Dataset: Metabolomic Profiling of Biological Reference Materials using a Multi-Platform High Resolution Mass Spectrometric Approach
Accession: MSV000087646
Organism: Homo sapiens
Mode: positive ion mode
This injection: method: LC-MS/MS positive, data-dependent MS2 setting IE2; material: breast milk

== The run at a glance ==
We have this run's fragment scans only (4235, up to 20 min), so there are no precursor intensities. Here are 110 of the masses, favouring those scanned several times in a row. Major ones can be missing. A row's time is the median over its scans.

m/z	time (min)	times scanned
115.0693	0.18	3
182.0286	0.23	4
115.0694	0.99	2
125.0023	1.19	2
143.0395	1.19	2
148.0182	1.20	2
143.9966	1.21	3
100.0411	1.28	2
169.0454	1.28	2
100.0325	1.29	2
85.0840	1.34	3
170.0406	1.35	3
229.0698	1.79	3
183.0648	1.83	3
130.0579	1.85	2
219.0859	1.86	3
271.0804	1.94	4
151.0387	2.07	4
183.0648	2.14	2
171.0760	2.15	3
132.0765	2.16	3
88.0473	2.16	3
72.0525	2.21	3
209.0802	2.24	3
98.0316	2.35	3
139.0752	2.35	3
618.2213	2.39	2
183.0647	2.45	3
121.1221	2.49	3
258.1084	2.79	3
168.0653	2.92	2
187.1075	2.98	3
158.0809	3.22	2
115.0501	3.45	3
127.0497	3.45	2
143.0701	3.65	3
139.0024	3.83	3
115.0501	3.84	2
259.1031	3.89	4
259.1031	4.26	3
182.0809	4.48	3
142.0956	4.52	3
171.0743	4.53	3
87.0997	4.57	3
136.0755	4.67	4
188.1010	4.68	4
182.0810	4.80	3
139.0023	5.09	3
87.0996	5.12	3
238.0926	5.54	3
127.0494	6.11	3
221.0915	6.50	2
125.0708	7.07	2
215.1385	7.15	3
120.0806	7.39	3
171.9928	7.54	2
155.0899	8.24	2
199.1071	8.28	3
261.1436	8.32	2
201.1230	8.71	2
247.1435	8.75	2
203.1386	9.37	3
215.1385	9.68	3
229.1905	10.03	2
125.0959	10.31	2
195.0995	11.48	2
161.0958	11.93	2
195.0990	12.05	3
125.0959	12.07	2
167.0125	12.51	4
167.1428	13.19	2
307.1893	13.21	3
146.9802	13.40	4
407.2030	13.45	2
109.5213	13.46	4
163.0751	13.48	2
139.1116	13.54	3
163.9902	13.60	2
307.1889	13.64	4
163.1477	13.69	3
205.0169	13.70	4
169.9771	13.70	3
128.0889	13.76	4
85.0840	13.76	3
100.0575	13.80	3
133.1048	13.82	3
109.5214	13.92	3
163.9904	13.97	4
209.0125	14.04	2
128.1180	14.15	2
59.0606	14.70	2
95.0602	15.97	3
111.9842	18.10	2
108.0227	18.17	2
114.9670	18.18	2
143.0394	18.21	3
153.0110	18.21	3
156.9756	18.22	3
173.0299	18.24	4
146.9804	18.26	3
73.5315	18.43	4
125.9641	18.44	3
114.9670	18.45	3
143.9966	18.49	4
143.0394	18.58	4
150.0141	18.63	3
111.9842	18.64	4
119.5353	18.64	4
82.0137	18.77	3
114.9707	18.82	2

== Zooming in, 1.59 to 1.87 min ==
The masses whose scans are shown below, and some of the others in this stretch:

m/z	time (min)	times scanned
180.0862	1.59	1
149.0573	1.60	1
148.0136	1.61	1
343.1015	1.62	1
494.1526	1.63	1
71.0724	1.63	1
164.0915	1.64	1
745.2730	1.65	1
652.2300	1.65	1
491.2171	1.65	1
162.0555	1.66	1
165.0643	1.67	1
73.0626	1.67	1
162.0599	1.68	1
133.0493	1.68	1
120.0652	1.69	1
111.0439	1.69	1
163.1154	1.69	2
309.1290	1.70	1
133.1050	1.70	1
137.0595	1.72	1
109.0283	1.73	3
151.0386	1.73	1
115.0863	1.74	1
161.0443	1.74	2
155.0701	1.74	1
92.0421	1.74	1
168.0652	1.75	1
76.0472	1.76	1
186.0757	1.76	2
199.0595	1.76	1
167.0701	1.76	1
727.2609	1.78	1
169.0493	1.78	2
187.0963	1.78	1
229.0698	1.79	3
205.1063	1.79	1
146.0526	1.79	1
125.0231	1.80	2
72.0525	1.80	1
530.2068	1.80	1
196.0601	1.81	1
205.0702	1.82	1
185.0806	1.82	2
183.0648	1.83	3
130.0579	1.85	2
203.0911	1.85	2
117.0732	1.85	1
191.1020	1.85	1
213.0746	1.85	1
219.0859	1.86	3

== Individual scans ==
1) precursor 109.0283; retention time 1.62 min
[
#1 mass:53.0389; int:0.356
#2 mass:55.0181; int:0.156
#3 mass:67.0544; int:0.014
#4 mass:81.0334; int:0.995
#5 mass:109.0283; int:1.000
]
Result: The ion is C6H5O2+. Confidence 1.00.
Fragment ions: 53.0389: C4H5+ (loss of C2O2) | 55.0181: C3H3O+ (loss of C3H2O) | 81.0334: C5H5O+ (loss of CO) | 109.0283: C6H5O2+ (precursor)
Structure candidates, most likely first: 1,4-benzoquinone, O=C1C=CC(=O)C=C1 as [M+H]+ (0.27) | 5-Hydroxymethyl-2-furancarboxaldehyde, O=Cc1ccc(CO)o1 as [M+H-H2O]+ (0.10) | 1,2-Benzoquinone, O=C1C=CC=CC1=O as [M+H]+ (0.06) | something else (0.57)

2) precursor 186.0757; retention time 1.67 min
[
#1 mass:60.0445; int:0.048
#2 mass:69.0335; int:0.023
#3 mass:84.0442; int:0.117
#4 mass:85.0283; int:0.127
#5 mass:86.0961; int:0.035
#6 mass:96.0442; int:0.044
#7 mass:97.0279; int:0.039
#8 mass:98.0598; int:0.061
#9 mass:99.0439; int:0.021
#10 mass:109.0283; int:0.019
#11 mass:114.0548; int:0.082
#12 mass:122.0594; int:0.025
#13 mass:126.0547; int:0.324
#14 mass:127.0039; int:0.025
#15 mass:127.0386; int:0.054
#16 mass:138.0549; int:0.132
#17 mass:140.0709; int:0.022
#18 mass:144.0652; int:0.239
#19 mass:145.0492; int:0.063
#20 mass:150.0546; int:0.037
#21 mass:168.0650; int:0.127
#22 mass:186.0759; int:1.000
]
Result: Precursor ion composition C8H12NO4+; no structure assigned.
Fragment ions: 60.0445: C2H6NO+ | 69.0335: C4H5O+ | 84.0442: C4H6NO+ | 85.0283: C4H5O2+ | 86.0961: C5H12N+ (loss of C3O4) | 96.0442: C5H6NO+ (loss of C3H6O3) | 97.0279: C5H5O2+ (loss of C3H7NO2) | 98.0598: C5H8NO+ (loss of C3H4O3) | 99.0439: C5H7O2+ (loss of C3H5NO2) | 109.0283: C6H5O2+ (loss of C2H7NO2) | 114.0548: C5H8NO2+ (loss of C3H4O2) | 122.0594: C7H8NO+ (loss of CH2O2 + H2O) | 126.0547: C6H8NO2+ (loss of C2H4O2) | 127.0386: C6H7O3+ (loss of C2H5NO) | 138.0549: C7H8NO2+ (loss of CH4O2) | 140.0709: C7H10NO2+ (loss of CH2O2) | 144.0652: C6H10NO3+ (loss of C2H2O) | 145.0492: C6H9O4+ (loss of C2H3N) | 150.0546: C8H8NO2+ (loss of 2 H2O) | 168.0650: C8H10NO3+ (loss of H2O) | 186.0759: C8H12NO4+ (precursor)

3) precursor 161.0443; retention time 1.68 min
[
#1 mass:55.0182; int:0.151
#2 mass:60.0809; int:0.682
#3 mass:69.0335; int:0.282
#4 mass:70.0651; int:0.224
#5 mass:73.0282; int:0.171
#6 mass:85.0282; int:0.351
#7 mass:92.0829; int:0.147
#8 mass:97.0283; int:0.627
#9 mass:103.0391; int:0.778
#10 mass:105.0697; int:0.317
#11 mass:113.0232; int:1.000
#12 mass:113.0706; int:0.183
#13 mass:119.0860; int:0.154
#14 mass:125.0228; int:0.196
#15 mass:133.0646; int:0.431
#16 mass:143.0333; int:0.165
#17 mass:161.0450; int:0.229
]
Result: Losses from the precursor: H2O to 143.0333, 2 H2O to 125.0228, CH2O2 + H2O to 97.0283. Small ions: 113.0232 C5H5O3+, 103.0391 C4H7O3+, 97.0283 C5H5O2+, 85.0282 C4H5O2+, 73.0282 C3H5O2+, 69.0335 C4H5O+, 55.0182 C3H3O+. Formula: undetermined. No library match.

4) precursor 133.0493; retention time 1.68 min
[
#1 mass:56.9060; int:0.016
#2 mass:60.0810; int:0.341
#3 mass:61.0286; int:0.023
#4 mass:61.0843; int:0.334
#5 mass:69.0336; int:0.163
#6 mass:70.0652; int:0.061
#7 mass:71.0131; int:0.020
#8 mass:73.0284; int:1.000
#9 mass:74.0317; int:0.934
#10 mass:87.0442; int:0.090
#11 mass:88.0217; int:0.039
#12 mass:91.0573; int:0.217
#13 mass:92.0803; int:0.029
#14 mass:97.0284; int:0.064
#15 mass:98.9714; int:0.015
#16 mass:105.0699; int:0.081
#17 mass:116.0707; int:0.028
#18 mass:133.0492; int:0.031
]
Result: The ion is C5H9O4+.

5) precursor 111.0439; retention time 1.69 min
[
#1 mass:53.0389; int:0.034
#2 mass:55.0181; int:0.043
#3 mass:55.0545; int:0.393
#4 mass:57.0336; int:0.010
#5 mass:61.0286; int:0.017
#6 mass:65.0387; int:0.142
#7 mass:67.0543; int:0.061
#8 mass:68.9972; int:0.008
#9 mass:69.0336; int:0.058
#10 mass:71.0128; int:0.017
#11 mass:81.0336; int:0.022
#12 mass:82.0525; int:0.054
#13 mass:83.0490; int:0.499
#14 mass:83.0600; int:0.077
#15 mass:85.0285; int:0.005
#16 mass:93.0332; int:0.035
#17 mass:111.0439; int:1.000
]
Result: The ion is C6H7O2+. Confidence 1.00.
Fragment ions: 53.0389: C4H5+ (loss of C2H2O2) | 55.0181: C3H3O+ (loss of C3H4O) | 55.0545: C4H7+ (loss of C2O2) | 65.0387: C5H5+ (loss of CH2O2) | 67.0543: C5H7+ (loss of CO2) | 69.0336: C4H5O+ (loss of C2H2O) | 81.0336: C5H5O+ (loss of CH2O) | 83.0490: C5H7O+ (loss of CO) | 93.0332: C6H5O+ (loss of H2O) | 111.0439: C6H7O2+ (precursor)

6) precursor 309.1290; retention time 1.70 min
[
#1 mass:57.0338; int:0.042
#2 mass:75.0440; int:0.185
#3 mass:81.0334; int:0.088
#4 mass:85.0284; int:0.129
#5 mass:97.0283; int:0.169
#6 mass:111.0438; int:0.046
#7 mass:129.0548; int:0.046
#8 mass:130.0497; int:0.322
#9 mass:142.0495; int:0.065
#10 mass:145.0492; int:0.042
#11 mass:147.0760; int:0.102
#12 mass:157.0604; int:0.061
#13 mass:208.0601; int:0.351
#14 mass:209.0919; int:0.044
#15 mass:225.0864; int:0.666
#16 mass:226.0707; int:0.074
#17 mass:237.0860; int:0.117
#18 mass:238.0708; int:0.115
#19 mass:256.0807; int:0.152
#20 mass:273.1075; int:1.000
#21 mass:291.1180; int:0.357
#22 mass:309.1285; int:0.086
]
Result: Ion C11H21N2O8+, likely [M+H]+ of C11H20N2O8; structure open. Confidence 0.98. Likely class: Carboxylic acids and derivatives.
Fragment ions: 57.0338: C3H5O+ | 75.0440: C3H7O2+ | 81.0334: C5H5O+ | 85.0284: C4H5O2+ | 97.0283: C5H5O2+ | 111.0438: C6H7O2+ | 129.0548: C6H9O3+ | 130.0497: C5H8NO3+ | 142.0495: C6H8NO3+ | 145.0492: C6H9O4+ | 147.0760: C5H11N2O3+ | 157.0604: C6H9N2O3+ | 208.0601: C10H10NO4+ | 209.0919: C10H13N2O3+ | 225.0864: C10H13N2O4+ | 226.0707: C10H12NO5+ | 237.0860: C11H13N2O4+ | 238.0708: C11H12NO5+ | 256.0807: C11H14NO6+ (loss of 2 H2O + NH3) | 273.1075: C11H17N2O6+ (loss of 2 H2O) | 291.1180: C11H19N2O7+ (loss of H2O) | 309.1285: C11H21N2O8+ (precursor)
Structure candidates for C11H20N2O8 [M+H]+, most likely first: NC(=O)CCC(NCC(=O)C(O)C(O)C(O)CO)C(=O)O (0.45) | NC(=O)CCC(NC(C=O)C(O)C(O)C(O)CO)C(=O)O (in silico) (0.03) | something else (0.52)

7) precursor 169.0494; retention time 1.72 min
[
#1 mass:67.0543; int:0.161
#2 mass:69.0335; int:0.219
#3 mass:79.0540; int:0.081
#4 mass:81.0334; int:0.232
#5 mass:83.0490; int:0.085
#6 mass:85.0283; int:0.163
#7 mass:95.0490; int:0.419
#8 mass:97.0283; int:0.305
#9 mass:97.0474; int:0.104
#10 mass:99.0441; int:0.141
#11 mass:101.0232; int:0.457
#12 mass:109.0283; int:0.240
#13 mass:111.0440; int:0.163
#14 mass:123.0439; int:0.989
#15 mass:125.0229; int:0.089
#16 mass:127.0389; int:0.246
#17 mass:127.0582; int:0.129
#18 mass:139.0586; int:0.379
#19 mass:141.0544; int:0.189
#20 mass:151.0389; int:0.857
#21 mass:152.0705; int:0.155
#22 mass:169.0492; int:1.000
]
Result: The ion is C8H9O4+. Confidence 1.00.
Fragment ions: 67.0543: C5H7+ | 69.0335: C4H5O+ | 79.0540: C6H7+ (loss of C2H2O4) | 81.0334: C5H5O+ (loss of C3H4O3) | 83.0490: C5H7O+ (loss of C3H2O3) | 85.0283: C4H5O2+ (loss of C4H4O2) | 95.0490: C6H7O+ (loss of C2H2O3) | 97.0283: C5H5O2+ (loss of C3H4O2) | 99.0441: C5H7O2+ (loss of C3H2O2) | 101.0232: C4H5O3+ (loss of C4H4O) | 109.0283: C6H5O2+ (loss of C2H4O2) | 111.0440: C6H7O2+ (loss of C2H2O2) | 123.0439: C7H7O2+ (loss of CH2O2) | 125.0229: C6H5O3+ (loss of C2H4O) | 127.0389: C6H7O3+ (loss of C2H2O) | 141.0544: C7H9O3+ (loss of CO) | 151.0389: C8H7O3+ (loss of H2O) | 169.0492: C8H9O4+ (precursor)

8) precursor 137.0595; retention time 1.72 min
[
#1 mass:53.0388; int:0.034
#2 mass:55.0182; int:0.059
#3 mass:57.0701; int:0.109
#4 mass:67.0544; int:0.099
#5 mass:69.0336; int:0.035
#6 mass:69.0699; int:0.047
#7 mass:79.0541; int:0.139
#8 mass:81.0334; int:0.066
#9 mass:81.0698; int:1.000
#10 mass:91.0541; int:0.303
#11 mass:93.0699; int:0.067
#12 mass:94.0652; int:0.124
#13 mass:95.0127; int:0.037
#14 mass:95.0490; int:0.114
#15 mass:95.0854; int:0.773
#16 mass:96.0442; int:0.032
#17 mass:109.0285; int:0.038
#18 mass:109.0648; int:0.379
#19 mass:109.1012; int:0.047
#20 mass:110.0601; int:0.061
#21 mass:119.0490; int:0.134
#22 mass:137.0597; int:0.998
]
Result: Ion C8H9O2+, likely [M+H]+ of C8H8O2; structure open. Confidence 0.78.
Fragment ions: 55.0182: C3H3O+ (loss of C5H6O) | 67.0544: C5H7+ (loss of C3H2O2) | 79.0541: C6H7+ (loss of C2H2O2) | 81.0334: C5H5O+ (loss of C3H4O) | 81.0698: C6H9+ (loss of C2O2) | 91.0541: C7H7+ (loss of CH2O2) | 93.0699: C7H9+ (loss of CO2) | 95.0490: C6H7O+ (loss of C2H2O) | 109.0648: C7H9O+ (loss of CO) | 119.0490: C8H7O+ (loss of H2O) | 137.0597: C8H9O2+ (precursor)

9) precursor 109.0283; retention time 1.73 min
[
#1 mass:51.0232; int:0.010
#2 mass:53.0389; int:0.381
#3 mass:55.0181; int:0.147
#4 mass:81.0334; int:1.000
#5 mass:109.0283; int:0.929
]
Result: The ion is C6H5O2+. Confidence 1.00.
Fragment ions: 53.0389: C4H5+ (loss of C2O2) | 55.0181: C3H3O+ (loss of C3H2O) | 81.0334: C5H5O+ (loss of CO) | 109.0283: C6H5O2+ (precursor)
Structure candidates, most likely first: 1,4-benzoquinone, O=C1C=CC(=O)C=C1 as [M+H]+ (0.27) | 5-Hydroxymethyl-2-furancarboxaldehyde, O=Cc1ccc(CO)o1 as [M+H-H2O]+ (0.10) | 1,2-Benzoquinone, O=C1C=CC=CC1=O as [M+H]+ (0.06) | something else (0.57)

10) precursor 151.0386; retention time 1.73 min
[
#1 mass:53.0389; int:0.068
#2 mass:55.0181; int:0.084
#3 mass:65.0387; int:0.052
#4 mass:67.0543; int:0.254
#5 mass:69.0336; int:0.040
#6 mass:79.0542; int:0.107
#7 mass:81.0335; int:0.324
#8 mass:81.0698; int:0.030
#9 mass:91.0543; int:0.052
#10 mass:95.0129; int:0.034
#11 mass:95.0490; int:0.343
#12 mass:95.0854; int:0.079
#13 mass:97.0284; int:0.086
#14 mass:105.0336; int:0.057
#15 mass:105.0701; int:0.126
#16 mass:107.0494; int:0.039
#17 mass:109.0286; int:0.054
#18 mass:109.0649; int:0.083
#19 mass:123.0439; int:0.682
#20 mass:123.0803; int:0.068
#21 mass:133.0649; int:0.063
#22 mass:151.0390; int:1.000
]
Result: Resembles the [M+H]+ spectrum of Vanillin (COc1cc(C=O)ccc1O, m/z 153.0546); the precursor differs by -H2. (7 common, 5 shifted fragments) Ion C8H7O3+, neutral C8H6O3. Treat the relationship as a lead only.
Fragment ions: 53.0389: C4H5+ (loss of C4H2O3) | 55.0181: C3H3O+ (loss of C5H4O2) | 65.0387: C5H5+ (loss of C3H2O3) | 67.0543: C5H7+ (loss of C3O3) | 69.0336: C4H5O+ (loss of C4H2O2) | 79.0542: C6H7+ (loss of C2O3) | 81.0335: C5H5O+ (loss of C3H2O2) | 95.0490: C6H7O+ (loss of C2O2) | 97.0284: C5H5O2+ (loss of C3H2O) | 105.0336: C7H5O+ (loss of CH2O2) | 107.0494: C7H7O+ (loss of CO2) | 109.0286: C6H5O2+ (loss of C2H2O) | 123.0439: C7H7O2+ (loss of CO) | 151.0390: C8H7O3+ (precursor)

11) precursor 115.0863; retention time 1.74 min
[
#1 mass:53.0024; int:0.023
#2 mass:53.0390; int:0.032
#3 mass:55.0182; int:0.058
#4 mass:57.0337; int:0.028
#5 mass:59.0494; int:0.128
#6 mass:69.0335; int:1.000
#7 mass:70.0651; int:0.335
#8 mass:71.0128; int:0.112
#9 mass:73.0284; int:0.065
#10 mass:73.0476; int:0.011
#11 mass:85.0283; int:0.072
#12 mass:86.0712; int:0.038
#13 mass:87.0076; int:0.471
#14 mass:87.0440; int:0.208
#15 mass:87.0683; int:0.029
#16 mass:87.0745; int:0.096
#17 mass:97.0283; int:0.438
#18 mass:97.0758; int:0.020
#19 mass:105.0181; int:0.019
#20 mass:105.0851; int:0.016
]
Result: Ion C5H11N2O+, likely [M+H]+ of C5H10N2O; structure open. Confidence 0.84. Likely class: Carboxylic acids and derivatives.
Fragment ions: 55.0182: C3H3O+ (loss of C2H8N2) | 59.0494: C3H7O+ (loss of C2H4N2) | 69.0335: C4H5O+ (loss of CH6N2) | 70.0651: C4H8N+ (loss of CH3NO)
Structure candidates, most likely first: 3-aminopiperidin-2-one, NC1CCCNC1=O as [M+H]+ (0.07) | Ornithine, NCCCC(N)C(=O)O as [M+H-H2O]+ (0.05) | something else (0.88)

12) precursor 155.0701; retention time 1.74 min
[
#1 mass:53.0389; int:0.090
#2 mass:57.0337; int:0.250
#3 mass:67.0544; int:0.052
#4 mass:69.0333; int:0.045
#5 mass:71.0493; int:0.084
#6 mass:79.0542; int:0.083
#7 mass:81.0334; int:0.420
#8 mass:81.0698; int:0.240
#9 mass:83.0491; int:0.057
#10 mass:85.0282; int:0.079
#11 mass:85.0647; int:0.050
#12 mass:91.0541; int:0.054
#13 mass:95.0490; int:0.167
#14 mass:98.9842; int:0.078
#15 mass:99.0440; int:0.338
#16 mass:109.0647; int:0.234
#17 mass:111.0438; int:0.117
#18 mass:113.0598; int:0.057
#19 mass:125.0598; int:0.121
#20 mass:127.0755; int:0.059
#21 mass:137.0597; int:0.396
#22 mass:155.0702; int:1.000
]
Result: The ion is C8H11O3+. Confidence 1.00.
Fragment ions: 53.0389: C4H5+ | 57.0337: C3H5O+ (loss of C5H6O2) | 67.0544: C5H7+ (loss of C3H4O3) | 69.0333: C4H5O+ (loss of C4H6O2) | 71.0493: C4H7O+ (loss of C4H4O2) | 79.0542: C6H7+ (loss of C2H4O3) | 81.0334: C5H5O+ (loss of C3H6O2) | 81.0698: C6H9+ (loss of C2H2O3) | 83.0491: C5H7O+ (loss of C3H4O2) | 85.0282: C4H5O2+ (loss of C4H6O) | 85.0647: C5H9O+ (loss of C3H2O2) | 91.0541: C7H7+ (loss of CH2O2 + H2O) | 95.0490: C6H7O+ (loss of C2H4O2) | 99.0440: C5H7O2+ (loss of C3H4O) | 109.0647: C7H9O+ (loss of CH2O2) | 111.0438: C6H7O2+ (loss of C2H4O) | 113.0598: C6H9O2+ (loss of C2H2O) | 125.0598: C7H9O2+ (loss of CH2O) | 127.0755: C7H11O2+ (loss of CO) | 137.0597: C8H9O2+ (loss of H2O) | 155.0702: C8H11O3+ (precursor)

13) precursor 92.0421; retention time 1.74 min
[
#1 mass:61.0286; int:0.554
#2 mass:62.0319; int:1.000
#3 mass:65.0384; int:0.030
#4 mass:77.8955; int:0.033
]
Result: The ion is C3H7O3+. What was isolated is the M+1 isotope of that ion.

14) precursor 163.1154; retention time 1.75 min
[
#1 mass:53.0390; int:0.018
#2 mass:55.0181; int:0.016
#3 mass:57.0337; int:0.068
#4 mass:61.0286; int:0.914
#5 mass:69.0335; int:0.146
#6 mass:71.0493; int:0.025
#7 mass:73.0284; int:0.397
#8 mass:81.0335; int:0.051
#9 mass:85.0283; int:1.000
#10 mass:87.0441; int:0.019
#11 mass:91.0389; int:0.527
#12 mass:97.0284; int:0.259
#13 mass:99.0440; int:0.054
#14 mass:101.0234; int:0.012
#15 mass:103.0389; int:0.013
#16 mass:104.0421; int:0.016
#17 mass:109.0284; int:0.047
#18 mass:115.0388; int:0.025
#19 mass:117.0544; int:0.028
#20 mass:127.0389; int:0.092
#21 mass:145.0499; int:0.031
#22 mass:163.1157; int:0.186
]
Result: Formula: undetermined. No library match.

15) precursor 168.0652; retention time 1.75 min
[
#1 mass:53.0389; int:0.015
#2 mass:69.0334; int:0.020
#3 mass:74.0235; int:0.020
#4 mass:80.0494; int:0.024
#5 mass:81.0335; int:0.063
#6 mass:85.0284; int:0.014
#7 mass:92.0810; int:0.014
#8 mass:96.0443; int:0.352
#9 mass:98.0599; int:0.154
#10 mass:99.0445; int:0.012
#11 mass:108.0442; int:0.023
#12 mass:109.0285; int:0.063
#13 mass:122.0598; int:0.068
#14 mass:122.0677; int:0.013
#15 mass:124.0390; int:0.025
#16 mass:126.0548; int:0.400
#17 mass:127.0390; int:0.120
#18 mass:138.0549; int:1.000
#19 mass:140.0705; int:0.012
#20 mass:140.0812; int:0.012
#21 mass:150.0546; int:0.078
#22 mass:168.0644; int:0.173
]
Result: Level 3: related to the [M+H-2H2O]+ ion of N-acetylglucosamine, CC(=O)NC1C(O)OC(CO)C(O)C1O, with -H2O (-18.0106 Da). 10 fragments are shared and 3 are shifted. That gives C8H10NO3+. The link is tentative.
Fragment ions: 53.0389: C4H5+ | 69.0334: C4H5O+ (loss of C4H5NO2) | 80.0494: C5H6N+ (loss of C3H4O3) | 81.0335: C5H5O+ (loss of C3H5NO2) | 96.0443: C5H6NO+ (loss of C3H4O2) | 98.0599: C5H8NO+ (loss of C3H2O2) | 99.0445: C5H7O2+ (loss of C3H3NO) | 108.0442: C6H6NO+ (loss of C2H4O2) | 109.0285: C6H5O2+ (loss of C2H5NO) | 126.0548: C6H8NO2+ (loss of C2H2O) | 127.0390: C6H7O3+ (loss of C2H3N) | 138.0549: C7H8NO2+ (loss of CH2O) | 150.0546: C8H8NO2+ (loss of H2O) | 168.0644: C8H10NO3+ (precursor)

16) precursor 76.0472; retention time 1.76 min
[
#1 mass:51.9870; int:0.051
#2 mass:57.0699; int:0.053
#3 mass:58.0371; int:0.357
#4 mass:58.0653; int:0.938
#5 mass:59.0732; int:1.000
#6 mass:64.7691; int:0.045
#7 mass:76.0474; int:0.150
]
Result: The ion is C3H7O2+. What was isolated is the M+1 isotope of that ion.

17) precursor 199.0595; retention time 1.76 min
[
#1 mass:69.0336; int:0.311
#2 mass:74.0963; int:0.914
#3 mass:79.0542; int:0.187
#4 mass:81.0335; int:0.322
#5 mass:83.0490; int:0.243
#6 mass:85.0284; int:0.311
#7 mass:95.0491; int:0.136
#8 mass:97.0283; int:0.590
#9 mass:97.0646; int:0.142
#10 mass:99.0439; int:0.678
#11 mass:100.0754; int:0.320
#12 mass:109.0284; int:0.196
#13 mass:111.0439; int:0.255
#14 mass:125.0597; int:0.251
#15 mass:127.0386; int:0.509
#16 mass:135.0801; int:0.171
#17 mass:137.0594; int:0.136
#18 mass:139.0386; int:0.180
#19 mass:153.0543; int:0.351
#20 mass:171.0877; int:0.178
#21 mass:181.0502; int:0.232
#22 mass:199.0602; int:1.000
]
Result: The ion is C9H11O5+. Confidence 0.98.
Fragment ions: 69.0336: C4H5O+ | 79.0542: C6H7+ | 81.0335: C5H5O+ | 83.0490: C5H7O+ | 85.0284: C4H5O2+ | 95.0491: C6H7O+ | 97.0283: C5H5O2+ | 97.0646: C6H9O+ | 99.0439: C5H7O2+ | 109.0284: C6H5O2+ (loss of C3H6O3) | 111.0439: C6H7O2+ (loss of C3H4O3) | 125.0597: C7H9O2+ (loss of C2H2O3) | 127.0386: C6H7O3+ (loss of C3H4O2) | 137.0594: C8H9O2+ (loss of CH2O3) | 139.0386: C7H7O3+ (loss of C2H4O2) | 153.0543: C8H9O3+ (loss of CH2O2) | 181.0502: C9H9O4+ (loss of H2O) | 199.0602: C9H11O5+ (precursor)

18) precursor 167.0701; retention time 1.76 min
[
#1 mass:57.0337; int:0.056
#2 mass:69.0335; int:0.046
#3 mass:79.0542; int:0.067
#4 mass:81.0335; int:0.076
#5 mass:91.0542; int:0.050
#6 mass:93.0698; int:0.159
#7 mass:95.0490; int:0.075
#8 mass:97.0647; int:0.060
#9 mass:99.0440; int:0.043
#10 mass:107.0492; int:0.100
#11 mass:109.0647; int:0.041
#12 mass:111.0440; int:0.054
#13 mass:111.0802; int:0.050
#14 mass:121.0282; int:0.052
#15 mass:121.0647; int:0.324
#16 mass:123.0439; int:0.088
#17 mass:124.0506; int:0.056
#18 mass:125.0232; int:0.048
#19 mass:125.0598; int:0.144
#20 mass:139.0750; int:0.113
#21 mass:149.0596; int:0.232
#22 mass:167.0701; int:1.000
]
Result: The ion is C9H11O3+. Confidence 1.00.
Fragment ions: 57.0337: C3H5O+ | 69.0335: C4H5O+ (loss of C5H6O2) | 79.0542: C6H7+ (loss of C3H4O3) | 81.0335: C5H5O+ (loss of C4H6O2) | 91.0542: C7H7+ (loss of C2H4O3) | 93.0698: C7H9+ (loss of C2H2O3) | 95.0490: C6H7O+ (loss of C3H4O2) | 97.0647: C6H9O+ (loss of C3H2O2) | 99.0440: C5H7O2+ (loss of C4H4O) | 107.0492: C7H7O+ (loss of C2H4O2) | 109.0647: C7H9O+ (loss of C2H2O2) | 111.0440: C6H7O2+ (loss of C3H4O) | 111.0802: C7H11O+ (loss of C2O2) | 121.0282: C7H5O2+ (loss of C2H6O) | 121.0647: C8H9O+ (loss of CH2O2) | 123.0439: C7H7O2+ (loss of C2H4O) | 125.0232: C6H5O3+ (loss of C3H6) | 125.0598: C7H9O2+ (loss of C2H2O) | 139.0750: C8H11O2+ (loss of CO) | 149.0596: C9H9O2+ (loss of H2O) | 167.0701: C9H11O3+ (precursor)

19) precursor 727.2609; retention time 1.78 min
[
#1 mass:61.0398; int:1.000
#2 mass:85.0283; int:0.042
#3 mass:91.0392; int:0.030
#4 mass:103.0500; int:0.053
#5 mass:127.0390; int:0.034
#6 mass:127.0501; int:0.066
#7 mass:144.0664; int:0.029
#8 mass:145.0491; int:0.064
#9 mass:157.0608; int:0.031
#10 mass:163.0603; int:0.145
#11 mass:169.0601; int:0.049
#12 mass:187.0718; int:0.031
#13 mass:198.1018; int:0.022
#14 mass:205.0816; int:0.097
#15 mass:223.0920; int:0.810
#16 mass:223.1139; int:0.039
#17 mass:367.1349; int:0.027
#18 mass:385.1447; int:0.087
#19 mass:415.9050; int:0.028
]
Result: Ranked ion formulas (unconfirmed): C25H47N2O22+ 0.80. Under C25H47N2O22+: fragment formulas: 385.1447 C13H25N2O11+, 223.0920 C7H15N2O6+, 205.0816 C7H13N2O5+, 169.0601 C7H9N2O3+, 163.0603 C6H11O5+, 145.0491 C6H9O4+, 127.0501 C5H7N2O2+, 103.0500 C3H7N2O2+, 85.0283 C4H5O2+. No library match.

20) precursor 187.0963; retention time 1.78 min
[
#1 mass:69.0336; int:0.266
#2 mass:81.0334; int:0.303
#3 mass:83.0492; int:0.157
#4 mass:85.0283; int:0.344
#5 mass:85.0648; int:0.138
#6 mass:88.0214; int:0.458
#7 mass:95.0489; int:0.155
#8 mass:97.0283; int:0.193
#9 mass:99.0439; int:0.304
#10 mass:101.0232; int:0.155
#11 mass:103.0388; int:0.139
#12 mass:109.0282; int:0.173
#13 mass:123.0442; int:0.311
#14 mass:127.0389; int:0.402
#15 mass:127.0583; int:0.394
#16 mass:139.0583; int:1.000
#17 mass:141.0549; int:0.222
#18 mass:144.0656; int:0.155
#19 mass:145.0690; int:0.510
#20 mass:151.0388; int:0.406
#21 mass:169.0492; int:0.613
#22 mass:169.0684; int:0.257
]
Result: Best ion formula, uncertain: C9H15O4+.

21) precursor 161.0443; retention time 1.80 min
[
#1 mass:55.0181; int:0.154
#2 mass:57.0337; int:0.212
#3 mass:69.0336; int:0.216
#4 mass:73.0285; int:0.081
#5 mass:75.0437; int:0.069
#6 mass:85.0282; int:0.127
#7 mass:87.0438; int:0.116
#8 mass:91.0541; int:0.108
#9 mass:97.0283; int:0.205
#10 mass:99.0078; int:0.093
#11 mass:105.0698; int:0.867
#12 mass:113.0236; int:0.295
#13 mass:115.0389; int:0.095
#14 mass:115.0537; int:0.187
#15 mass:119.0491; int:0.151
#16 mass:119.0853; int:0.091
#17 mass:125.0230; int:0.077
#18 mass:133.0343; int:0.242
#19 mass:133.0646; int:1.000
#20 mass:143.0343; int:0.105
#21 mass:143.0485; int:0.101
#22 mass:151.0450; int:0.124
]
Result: Best ion formula, uncertain: C6H9O5+.

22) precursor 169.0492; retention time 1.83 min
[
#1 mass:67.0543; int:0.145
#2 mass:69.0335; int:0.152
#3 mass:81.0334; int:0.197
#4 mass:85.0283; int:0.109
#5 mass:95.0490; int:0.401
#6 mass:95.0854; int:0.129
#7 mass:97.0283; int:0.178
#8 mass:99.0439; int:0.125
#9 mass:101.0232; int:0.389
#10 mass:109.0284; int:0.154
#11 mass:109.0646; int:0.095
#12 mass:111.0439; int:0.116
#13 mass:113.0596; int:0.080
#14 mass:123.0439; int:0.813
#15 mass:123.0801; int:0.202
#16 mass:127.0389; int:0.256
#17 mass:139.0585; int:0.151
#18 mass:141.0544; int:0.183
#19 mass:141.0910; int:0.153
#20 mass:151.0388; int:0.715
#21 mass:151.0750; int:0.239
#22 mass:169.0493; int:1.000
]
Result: The ion is C8H9O4+. Confidence 1.00.
Fragment ions: 67.0543: C5H7+ | 69.0335: C4H5O+ | 81.0334: C5H5O+ (loss of C3H4O3) | 85.0283: C4H5O2+ (loss of C4H4O2) | 95.0490: C6H7O+ (loss of C2H2O3) | 97.0283: C5H5O2+ (loss of C3H4O2) | 99.0439: C5H7O2+ (loss of C3H2O2) | 101.0232: C4H5O3+ (loss of C4H4O) | 109.0284: C6H5O2+ (loss of C2H4O2) | 111.0439: C6H7O2+ (loss of C2H2O2) | 113.0596: C6H9O2+ (loss of C2O2) | 123.0439: C7H7O2+ (loss of CH2O2) | 127.0389: C6H7O3+ (loss of C2H2O) | 141.0544: C7H9O3+ (loss of CO) | 151.0388: C8H7O3+ (loss of H2O) | 169.0493: C8H9O4+ (precursor)

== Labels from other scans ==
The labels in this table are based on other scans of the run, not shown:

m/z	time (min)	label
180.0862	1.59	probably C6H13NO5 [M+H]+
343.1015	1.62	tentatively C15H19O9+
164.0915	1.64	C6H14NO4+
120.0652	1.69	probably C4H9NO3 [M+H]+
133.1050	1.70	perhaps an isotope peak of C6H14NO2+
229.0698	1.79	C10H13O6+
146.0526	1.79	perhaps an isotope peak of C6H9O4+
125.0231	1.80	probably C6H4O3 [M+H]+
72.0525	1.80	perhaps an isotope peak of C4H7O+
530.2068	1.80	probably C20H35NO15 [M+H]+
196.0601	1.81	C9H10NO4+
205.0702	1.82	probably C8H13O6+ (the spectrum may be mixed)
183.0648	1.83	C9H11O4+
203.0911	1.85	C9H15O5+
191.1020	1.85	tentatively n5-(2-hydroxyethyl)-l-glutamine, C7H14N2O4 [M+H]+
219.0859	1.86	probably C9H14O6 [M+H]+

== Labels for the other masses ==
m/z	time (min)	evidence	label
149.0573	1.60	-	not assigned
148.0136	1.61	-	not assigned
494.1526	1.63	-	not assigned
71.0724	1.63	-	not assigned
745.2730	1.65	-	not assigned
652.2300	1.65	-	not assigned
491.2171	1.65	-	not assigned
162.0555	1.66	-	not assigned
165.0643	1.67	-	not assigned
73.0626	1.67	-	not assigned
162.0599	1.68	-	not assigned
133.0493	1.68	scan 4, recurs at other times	probably C5H9O4+ (perhaps background, or a peak's tail)
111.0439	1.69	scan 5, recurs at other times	C6H7O2+ (perhaps background, or a peak's tail)
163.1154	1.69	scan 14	not assigned
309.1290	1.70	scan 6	probably C11H20N2O8 [M+H]+
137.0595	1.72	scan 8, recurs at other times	probably C8H8O2 [M+H]+ (perhaps background, or a peak's tail)
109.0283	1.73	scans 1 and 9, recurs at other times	C6H5O2+ (perhaps background, or a peak's tail)
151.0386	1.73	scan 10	probably C8H6O3 [M+H]+
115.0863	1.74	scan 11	probably C5H10N2O [M+H]+
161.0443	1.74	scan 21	tentatively C6H9O5+
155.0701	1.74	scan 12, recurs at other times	C8H11O3+ (perhaps background, or a peak's tail)
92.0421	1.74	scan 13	perhaps an isotope peak of C3H7O3+
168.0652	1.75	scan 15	C8H10NO3+
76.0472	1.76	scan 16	perhaps an isotope peak of C3H7O2+
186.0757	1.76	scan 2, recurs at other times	C8H12NO4+ (perhaps background, or a peak's tail)
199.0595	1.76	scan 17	C9H11O5+
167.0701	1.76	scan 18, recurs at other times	C9H11O3+ (perhaps background, or a peak's tail)
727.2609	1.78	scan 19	not assigned
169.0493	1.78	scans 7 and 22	C8H9O4+
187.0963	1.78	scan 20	tentatively C9H15O4+
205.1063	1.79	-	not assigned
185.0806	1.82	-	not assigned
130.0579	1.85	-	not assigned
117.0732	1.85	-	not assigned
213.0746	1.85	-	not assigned